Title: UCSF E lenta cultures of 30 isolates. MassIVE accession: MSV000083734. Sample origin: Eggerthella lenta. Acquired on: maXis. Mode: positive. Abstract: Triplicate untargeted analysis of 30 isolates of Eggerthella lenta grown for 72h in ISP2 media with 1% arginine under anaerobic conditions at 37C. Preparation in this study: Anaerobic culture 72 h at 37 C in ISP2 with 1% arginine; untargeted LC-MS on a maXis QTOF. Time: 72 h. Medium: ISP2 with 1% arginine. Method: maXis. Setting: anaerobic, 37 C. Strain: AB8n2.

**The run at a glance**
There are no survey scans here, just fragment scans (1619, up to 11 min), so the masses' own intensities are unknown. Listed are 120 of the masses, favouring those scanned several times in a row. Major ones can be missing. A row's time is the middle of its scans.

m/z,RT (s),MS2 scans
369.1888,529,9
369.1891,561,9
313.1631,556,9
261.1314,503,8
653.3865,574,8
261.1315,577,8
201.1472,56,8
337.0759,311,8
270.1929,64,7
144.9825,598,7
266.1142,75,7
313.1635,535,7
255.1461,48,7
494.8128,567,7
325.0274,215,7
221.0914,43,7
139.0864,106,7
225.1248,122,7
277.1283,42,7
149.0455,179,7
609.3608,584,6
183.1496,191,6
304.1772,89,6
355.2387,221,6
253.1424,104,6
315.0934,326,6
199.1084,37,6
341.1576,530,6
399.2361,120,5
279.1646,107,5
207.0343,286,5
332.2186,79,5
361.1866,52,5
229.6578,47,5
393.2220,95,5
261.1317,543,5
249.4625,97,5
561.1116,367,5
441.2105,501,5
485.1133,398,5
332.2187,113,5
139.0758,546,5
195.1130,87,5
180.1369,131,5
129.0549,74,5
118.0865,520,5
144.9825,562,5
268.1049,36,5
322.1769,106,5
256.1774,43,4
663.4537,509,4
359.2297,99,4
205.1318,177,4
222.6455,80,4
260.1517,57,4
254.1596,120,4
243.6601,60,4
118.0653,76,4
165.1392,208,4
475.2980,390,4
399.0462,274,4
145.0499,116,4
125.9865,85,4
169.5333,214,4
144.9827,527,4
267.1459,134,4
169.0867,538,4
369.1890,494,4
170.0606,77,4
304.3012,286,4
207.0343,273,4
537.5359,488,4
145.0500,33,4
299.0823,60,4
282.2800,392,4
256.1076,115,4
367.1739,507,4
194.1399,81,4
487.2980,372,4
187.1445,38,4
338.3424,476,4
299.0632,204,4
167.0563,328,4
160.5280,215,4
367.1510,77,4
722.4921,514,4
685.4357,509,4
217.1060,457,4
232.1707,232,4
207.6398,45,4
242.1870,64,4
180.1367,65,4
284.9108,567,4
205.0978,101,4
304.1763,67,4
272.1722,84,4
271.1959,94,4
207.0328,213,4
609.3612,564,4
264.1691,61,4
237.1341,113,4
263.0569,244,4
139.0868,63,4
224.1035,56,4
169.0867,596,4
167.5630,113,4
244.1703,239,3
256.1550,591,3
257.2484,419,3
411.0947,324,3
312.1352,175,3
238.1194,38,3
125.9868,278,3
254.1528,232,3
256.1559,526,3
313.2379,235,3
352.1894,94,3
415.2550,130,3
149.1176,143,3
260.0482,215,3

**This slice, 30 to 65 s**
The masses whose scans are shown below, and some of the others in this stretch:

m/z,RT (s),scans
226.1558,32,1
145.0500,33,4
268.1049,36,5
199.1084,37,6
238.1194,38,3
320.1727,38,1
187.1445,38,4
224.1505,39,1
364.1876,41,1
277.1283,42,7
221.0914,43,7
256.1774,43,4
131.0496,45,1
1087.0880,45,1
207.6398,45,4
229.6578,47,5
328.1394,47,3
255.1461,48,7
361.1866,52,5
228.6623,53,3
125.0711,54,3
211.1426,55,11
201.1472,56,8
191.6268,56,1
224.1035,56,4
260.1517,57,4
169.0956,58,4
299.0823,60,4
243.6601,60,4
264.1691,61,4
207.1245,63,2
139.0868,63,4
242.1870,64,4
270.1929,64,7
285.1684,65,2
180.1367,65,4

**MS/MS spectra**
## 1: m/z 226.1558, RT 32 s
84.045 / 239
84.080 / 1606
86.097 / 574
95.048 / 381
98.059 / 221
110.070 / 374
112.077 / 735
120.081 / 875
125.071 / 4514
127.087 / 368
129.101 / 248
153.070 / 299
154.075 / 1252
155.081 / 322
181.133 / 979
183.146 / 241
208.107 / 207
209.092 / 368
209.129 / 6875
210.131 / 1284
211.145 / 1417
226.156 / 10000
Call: C11H20N3O2+; most likely C11H19N3O2 as [M+H]+. No structure assigned. Confidence 0.86.
Possible structures for C11H19N3O2 [M+H]+ (probability):
- NCCCCC1NC(=O)C2CCCN2C1=O: 39%
- not listed: 61%
Peak formulas, by exact mass:
- 226.156 C11H20N3O2+ (precursor)
- 209.129 C11H17N2O2+ (loss of NH3)
- 154.075 C7H10N2O2+•
- 127.087 C6H11N2O+ (loss of C5H9NO)
- 125.071 C6H9N2O+
- 120.081 C8H10N+
- 95.048 C6H7O+
- 86.097 C5H12N+
- 84.080 C5H10N+

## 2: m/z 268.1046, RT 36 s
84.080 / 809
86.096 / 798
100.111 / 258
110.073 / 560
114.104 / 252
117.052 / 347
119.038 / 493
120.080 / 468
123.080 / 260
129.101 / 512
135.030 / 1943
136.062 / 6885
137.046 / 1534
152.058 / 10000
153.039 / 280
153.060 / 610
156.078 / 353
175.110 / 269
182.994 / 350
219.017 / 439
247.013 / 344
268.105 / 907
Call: C10H14N5O4+; most likely C10H13N5O4 as [M+H]+. No structure assigned. Confidence 0.94. Likely class: Purine nucleosides.
Possible structures for C10H13N5O4 [M+H]+ (probability):
- 2'-Deoxyguanosine, N=c1nc(O)c2ncn(C3CC(O)C(CO)O3)c2[nH]1: 14%
- not listed: 86%
Peak formulas, by exact mass:
- 268.105 C10H14N5O4+ (precursor)
- 152.058 C5H6N5O+
- 137.046 C5H5N4O+
- 136.062 C5H6N5+
- 135.030 C5H3N4O+
- 120.080 C8H10N+
- 84.080 C5H10N+

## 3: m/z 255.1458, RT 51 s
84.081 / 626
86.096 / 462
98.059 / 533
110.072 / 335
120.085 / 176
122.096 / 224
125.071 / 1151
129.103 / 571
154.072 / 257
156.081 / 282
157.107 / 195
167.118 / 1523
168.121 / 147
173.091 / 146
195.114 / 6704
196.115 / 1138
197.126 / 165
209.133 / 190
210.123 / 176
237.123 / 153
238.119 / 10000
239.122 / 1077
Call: Ion formula probably C11H19N4O3+. Confidence 0.58.
Peak formulas, by exact mass:
- 238.119 C11H16N3O3+ (loss of NH3)
- 195.114 C10H15N2O2+ (loss of CH4N2O)
- 167.118 C9H15N2O+ (loss of C2H4N2O2)
- 129.103 C6H13N2O+
- 125.071 C6H9N2O+
- 86.096 C5H12N+
- 84.081 C5H10N+

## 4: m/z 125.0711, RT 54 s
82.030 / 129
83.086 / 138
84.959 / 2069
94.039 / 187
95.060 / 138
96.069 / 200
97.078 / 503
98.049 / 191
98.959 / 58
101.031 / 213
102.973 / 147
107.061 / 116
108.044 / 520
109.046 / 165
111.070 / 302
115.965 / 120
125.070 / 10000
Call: Ion formula C6H9N2O+; adduct and structure open. This scan alone may not settle the call.

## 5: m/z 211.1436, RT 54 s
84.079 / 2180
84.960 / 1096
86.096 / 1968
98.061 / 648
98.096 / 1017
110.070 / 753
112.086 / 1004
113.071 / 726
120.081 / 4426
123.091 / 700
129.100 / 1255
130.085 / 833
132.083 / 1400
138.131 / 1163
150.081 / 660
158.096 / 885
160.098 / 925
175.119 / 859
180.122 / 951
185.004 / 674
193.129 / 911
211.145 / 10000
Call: Ion formula probably C11H19N2O2+. This scan alone may not settle the call.

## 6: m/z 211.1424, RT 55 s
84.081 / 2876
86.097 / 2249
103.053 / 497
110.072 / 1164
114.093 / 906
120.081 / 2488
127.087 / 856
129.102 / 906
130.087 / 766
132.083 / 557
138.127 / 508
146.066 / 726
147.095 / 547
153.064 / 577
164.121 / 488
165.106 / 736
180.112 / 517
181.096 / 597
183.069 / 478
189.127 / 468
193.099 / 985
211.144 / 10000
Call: By mass alone: 138.127 C9H16N+, 130.087 C6H12NO2+, 86.097 C5H12N+, 84.081 C5H10N+. Commonly read as 86.097 (leucine or isoleucine immonium), 84.081 (lysine or pipecolate immonium), though other structures fit.

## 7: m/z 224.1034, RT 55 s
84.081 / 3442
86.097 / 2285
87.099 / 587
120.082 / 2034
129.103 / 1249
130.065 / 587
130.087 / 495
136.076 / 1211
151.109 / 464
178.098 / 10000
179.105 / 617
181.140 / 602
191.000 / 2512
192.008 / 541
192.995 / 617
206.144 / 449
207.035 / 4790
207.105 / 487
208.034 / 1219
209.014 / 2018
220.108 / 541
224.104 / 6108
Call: C10H14N3O3+; most likely C10H13N3O3 as [M+H]+. No structure assigned. Confidence 0.72.
Possible structures for C10H13N3O3 [M+H]+ (probability):
- 2-(but-2-enoylamino)-3-(1H-imidazol-5-yl)propanoic acid, CC=CC(=O)NC(Cc1cnc[nH]1)C(=O)O (in silico): 15%
- C=C(C)C(=O)NC(Cc1cnc[nH]1)C(=O)O: 4%
- not listed: 81%
Peak formulas, by exact mass:
- 224.104 C10H14N3O3+ (precursor)
- 178.098 C9H12N3O+ (loss of CH2O2)
- 136.076 C8H10NO+ (loss of C2H4N2O2)
- 130.087 C6H12NO2+ (loss of C4H2N2O)
- 130.065 C9H8N+ (loss of CH6N2O3)
- 120.082 C8H10N+
- 84.081 C5H10N+

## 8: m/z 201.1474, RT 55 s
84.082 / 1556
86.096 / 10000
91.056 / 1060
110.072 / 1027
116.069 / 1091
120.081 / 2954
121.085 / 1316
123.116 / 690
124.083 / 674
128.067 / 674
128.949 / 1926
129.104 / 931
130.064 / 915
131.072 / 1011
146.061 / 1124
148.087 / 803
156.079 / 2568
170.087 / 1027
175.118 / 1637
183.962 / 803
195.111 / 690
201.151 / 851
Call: By mass alone: 123.116 C9H15+.

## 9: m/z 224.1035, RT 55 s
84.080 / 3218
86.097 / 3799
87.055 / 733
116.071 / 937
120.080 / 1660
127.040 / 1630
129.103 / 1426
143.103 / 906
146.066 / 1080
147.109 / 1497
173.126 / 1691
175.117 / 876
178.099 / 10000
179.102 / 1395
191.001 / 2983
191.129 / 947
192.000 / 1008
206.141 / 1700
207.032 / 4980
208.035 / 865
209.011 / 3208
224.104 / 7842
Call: C10H14N3O3+; most likely C10H13N3O3 as [M+H]+. No structure assigned.

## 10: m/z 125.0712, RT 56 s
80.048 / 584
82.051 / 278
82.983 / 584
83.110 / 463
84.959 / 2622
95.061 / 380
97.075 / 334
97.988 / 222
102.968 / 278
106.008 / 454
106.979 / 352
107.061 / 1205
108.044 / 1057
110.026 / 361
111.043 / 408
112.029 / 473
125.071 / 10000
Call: Ion formula C6H9N2O+; adduct and structure open. This scan alone may not settle the call.

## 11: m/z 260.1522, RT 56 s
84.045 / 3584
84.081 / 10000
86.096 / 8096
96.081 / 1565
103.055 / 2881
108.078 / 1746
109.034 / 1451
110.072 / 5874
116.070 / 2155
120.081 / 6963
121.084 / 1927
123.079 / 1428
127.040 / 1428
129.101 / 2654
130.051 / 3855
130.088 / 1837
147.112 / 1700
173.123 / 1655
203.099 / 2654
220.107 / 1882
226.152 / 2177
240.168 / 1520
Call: By mass alone: 130.051 C5H8NO3+, 96.081 C6H10N+, 86.096 C5H12N+, 84.081 C5H10N+, 84.045 C4H6NO+. Commonly read as 86.096 (leucine or isoleucine immonium), 84.081 (lysine or pipecolate immonium), 84.045 (glutamate or glutamine fragment), though other structures fit.

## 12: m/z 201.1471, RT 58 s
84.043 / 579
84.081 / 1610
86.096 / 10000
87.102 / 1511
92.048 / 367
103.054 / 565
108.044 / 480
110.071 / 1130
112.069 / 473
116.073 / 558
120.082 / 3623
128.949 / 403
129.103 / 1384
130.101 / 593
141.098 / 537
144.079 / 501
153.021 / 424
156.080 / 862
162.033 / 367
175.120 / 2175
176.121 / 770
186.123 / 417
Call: By mass alone: 129.103 C6H13N2O+, 110.071 C5H8N3+.

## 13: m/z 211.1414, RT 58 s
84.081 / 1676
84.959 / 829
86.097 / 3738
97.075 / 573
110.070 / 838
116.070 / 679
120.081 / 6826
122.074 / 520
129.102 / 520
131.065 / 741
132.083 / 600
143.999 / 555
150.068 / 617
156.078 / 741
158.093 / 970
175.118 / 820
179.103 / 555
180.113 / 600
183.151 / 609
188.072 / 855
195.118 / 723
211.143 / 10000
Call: By mass alone: 116.070 C5H10NO2+, 86.097 C5H12N+, 84.081 C5H10N+. Commonly read as 86.097 (leucine or isoleucine immonium), 84.081 (lysine or pipecolate immonium), though other structures fit.

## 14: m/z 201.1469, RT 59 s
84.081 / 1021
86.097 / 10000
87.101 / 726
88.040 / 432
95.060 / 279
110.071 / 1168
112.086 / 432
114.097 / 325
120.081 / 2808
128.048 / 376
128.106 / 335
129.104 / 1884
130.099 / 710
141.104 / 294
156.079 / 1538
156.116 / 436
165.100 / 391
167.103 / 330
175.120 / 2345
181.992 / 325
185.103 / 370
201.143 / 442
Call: By mass alone: 110.071 C5H8N3+.

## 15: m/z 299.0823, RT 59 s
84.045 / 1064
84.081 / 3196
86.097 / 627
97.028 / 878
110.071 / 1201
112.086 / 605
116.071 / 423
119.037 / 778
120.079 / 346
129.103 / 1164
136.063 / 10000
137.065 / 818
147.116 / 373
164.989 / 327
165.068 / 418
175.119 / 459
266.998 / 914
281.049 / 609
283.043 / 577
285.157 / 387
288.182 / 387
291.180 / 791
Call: By mass alone: 129.103 C6H13N2O+, 86.097 C5H12N+, 84.081 C5H10N+, 84.045 C4H6NO+. Commonly read as 84.081 (lysine or pipecolate immonium), though other structures fit. Formula candidates: C11H15N4O4S+, score 0.15.

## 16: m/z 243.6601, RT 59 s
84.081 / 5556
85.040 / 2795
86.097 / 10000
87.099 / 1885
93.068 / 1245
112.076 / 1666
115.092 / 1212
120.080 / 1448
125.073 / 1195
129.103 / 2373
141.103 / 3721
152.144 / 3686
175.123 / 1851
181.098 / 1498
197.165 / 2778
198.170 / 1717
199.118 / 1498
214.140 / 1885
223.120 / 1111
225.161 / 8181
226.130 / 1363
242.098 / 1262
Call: Unknown.

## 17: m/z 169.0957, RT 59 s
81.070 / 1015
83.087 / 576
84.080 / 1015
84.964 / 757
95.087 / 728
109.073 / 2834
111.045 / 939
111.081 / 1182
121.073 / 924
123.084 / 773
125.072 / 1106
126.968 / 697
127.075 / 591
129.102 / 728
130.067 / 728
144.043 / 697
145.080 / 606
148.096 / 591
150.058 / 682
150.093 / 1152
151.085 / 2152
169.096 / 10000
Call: Precursor loses H2O to 151.085, C2H4O2 to 109.073. By mass alone: 125.072 C6H9N2O+, 84.080 C5H10N+, 81.070 C6H9+. Commonly read as 84.080 (lysine or pipecolate immonium), though other structures fit.

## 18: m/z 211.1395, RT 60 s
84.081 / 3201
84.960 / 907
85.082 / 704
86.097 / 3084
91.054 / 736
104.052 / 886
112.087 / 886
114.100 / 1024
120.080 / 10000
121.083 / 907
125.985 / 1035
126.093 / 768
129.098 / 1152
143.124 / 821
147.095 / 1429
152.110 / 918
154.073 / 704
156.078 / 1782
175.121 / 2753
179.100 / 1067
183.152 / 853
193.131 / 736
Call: Unknown.

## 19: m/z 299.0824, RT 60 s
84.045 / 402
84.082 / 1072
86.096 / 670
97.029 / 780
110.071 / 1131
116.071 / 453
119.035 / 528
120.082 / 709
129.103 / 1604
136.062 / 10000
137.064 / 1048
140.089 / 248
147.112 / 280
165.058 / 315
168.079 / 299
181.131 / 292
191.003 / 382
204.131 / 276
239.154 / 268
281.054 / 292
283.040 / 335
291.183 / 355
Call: Ion formula probably C11H15N4O4S+. The call may need more than this one scan.

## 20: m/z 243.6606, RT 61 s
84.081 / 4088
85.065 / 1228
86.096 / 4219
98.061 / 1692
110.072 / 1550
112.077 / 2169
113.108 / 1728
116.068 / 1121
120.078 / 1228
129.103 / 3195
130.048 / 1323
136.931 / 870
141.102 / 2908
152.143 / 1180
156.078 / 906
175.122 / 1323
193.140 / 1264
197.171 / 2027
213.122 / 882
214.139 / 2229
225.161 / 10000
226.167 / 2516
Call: Not annotated.

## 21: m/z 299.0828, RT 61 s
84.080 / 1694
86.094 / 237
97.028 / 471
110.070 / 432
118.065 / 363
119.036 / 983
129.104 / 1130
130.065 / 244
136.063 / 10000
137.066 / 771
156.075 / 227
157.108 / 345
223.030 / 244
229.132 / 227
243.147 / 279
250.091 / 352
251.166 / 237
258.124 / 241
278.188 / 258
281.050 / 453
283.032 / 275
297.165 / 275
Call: Ion formula probably C11H15N4O4S+. The call may need more than this one scan. Confidence 0.54.
Possible structures for C11H14N4O4S [M+H]+ (probability):
- 5'-Methylthioinosine, CSCC1OC(n2cnc3c(=O)[nH]cnc32)C(O)C1O: 31%
- CSC1OC(Cn2cnc3c(=O)[nH]cnc32)C(O)C1O: 3%
- not listed: 66%
Peak formulas, by exact mass:
- 136.063 C7H8N2O+•
- 119.036 C5H3N4+
- 97.028 C5H5O2+
- 84.080 C5H10N+

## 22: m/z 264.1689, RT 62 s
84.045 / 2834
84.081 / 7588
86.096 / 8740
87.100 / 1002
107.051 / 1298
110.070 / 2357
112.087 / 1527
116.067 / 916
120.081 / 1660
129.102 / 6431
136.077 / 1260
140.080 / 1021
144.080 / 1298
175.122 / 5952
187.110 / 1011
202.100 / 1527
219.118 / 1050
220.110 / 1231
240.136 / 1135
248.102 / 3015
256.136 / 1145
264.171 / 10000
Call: By mass alone: 86.096 C5H12N+, 84.081 C5H10N+, 84.045 C4H6NO+. Commonly read as 86.096 (leucine or isoleucine immonium), 84.081 (lysine or pipecolate immonium), 84.045 (glutamate or glutamine fragment), though other structures fit.

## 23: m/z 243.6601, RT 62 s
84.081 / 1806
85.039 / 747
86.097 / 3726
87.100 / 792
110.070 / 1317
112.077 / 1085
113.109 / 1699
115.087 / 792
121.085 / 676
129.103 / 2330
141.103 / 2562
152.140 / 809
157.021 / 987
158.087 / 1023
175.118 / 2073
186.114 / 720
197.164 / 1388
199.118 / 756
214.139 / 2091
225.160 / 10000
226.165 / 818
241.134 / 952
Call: Unassigned.

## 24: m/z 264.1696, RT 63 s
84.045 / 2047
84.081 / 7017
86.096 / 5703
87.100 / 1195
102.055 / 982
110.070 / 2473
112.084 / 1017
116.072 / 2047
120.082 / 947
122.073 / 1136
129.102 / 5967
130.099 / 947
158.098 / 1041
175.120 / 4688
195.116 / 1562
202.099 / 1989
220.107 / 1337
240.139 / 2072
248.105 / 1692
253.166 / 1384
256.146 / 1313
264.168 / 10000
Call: C12H23N3NaO2+; most likely C12H23N3O2 as [M+Na]+. No structure assigned. This ion alone may not settle the call. Confidence 0.81.
Peak formulas, by exact mass:
- 264.168 C12H23N3NaO2+ (precursor)
- 220.107 C9H15N3NaO2+ (loss of C3H8)
- 158.098 C11H12N+
- 130.099 C5H12N3O+
- 129.102 C6H13N2O+
- 122.073 C8H10O+•
- 112.084 C3H11N3Na+
- 102.055 C4H8NO2+
- 86.096 C5H12N+
- 84.081 C5H10N+
- 84.045 C4H6NO+

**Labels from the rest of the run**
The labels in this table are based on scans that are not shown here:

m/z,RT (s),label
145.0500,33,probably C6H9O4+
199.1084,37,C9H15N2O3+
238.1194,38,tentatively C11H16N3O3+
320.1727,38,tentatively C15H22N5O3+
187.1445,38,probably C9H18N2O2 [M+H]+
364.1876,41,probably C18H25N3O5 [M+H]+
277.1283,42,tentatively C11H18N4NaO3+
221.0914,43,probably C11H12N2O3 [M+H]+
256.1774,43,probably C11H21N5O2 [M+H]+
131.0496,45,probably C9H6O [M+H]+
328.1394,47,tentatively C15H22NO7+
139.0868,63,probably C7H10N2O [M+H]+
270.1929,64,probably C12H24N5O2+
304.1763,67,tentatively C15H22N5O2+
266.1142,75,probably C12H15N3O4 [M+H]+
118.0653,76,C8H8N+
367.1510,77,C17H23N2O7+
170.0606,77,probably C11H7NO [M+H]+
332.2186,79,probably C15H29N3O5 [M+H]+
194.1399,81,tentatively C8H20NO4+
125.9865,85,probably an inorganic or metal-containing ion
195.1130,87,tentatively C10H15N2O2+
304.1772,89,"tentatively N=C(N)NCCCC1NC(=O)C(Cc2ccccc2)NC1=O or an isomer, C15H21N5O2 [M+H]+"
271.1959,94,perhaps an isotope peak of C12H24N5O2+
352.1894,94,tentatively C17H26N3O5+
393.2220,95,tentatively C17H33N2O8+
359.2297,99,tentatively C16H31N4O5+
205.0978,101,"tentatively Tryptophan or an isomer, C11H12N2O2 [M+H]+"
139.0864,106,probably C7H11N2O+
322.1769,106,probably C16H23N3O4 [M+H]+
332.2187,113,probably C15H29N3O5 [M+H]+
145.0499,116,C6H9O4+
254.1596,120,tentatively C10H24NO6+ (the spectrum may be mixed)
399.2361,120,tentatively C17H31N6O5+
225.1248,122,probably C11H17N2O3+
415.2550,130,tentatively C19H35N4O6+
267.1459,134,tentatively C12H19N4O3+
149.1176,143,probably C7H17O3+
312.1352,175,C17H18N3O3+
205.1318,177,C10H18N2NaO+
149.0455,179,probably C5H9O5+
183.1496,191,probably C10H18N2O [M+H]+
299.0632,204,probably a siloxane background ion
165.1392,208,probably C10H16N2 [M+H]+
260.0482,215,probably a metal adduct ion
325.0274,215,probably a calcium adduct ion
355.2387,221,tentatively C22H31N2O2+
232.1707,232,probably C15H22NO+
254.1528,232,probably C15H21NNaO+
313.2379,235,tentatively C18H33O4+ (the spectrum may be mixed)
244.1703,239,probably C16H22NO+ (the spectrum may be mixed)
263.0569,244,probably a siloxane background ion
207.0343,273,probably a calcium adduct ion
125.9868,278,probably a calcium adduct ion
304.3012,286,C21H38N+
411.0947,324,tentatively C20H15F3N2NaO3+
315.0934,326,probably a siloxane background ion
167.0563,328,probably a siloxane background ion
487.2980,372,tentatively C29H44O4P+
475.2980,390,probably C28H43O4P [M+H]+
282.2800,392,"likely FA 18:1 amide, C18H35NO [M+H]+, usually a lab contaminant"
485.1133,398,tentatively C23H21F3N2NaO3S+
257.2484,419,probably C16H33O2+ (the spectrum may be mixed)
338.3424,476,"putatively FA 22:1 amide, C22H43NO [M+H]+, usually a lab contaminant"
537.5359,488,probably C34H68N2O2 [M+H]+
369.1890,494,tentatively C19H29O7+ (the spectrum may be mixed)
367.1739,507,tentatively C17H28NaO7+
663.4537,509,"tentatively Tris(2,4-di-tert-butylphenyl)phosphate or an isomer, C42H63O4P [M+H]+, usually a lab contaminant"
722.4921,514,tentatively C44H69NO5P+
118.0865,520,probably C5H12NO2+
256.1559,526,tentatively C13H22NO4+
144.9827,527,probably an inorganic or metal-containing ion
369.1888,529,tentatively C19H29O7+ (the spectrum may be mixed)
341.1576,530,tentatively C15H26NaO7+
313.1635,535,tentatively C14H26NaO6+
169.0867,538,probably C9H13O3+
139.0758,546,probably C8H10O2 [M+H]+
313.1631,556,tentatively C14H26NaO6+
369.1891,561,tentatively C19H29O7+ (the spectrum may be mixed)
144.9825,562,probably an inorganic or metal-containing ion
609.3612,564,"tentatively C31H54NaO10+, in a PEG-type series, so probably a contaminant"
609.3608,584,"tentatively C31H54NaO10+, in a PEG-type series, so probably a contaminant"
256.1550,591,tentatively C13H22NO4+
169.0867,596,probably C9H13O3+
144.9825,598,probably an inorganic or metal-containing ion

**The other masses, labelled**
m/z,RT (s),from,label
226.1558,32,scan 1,probably C11H19N3O2 [M+H]+
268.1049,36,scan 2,probably C10H13N5O4 [M+H]+
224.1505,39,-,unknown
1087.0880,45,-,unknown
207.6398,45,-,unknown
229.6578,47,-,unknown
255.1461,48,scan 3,tentatively C11H19N4O3+
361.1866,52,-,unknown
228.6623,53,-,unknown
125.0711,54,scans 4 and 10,probably C6H9N2O+
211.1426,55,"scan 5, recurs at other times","tentatively C11H19N2O2+ (perhaps background, or a peak's tail)"
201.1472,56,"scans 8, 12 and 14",unknown
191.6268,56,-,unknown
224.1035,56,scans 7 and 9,probably C10H13N3O3 [M+H]+
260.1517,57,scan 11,unknown
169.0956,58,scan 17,unknown
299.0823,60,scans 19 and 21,tentatively C11H15N4O4S+
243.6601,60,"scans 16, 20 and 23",unknown
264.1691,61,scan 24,probably C12H23N3O2 [M+Na]+
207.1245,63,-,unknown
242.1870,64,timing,probably [M+H]+ of the molecule that gives 264.1691 (C12H23N3O2)
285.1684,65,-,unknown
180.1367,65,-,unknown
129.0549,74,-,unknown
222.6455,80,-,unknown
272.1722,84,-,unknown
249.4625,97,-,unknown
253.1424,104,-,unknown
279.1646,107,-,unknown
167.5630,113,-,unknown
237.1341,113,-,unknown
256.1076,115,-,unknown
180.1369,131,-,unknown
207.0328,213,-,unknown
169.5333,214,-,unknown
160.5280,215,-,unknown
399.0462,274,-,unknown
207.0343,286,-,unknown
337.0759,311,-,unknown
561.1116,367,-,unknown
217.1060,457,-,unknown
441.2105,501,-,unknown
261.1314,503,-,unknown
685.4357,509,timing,"probably [M+Na]+ of the molecule that gives 663.4537 (tentatively Tris(2,4-di-tert-butylphenyl)phosphate or an isomer), usually a lab contaminant"
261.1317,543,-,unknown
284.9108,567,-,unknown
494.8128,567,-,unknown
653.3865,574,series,"probably an ethoxylated polymer, one of a series with steps of C2H4O"
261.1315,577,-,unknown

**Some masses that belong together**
- At 61 s, 2 masses probably come from one molecule, C12H23N3O2: 264.1691 [M+Na]+ and 242.1870 [M+H]+.
- At 509 s, 2 masses probably come from one molecule, tentatively Tris(2,4-di-tert-butylphenyl)phosphate or an isomer (C42H63O4P), usually a lab contaminant: 663.4537 [M+H]+ and 685.4357 [M+Na]+.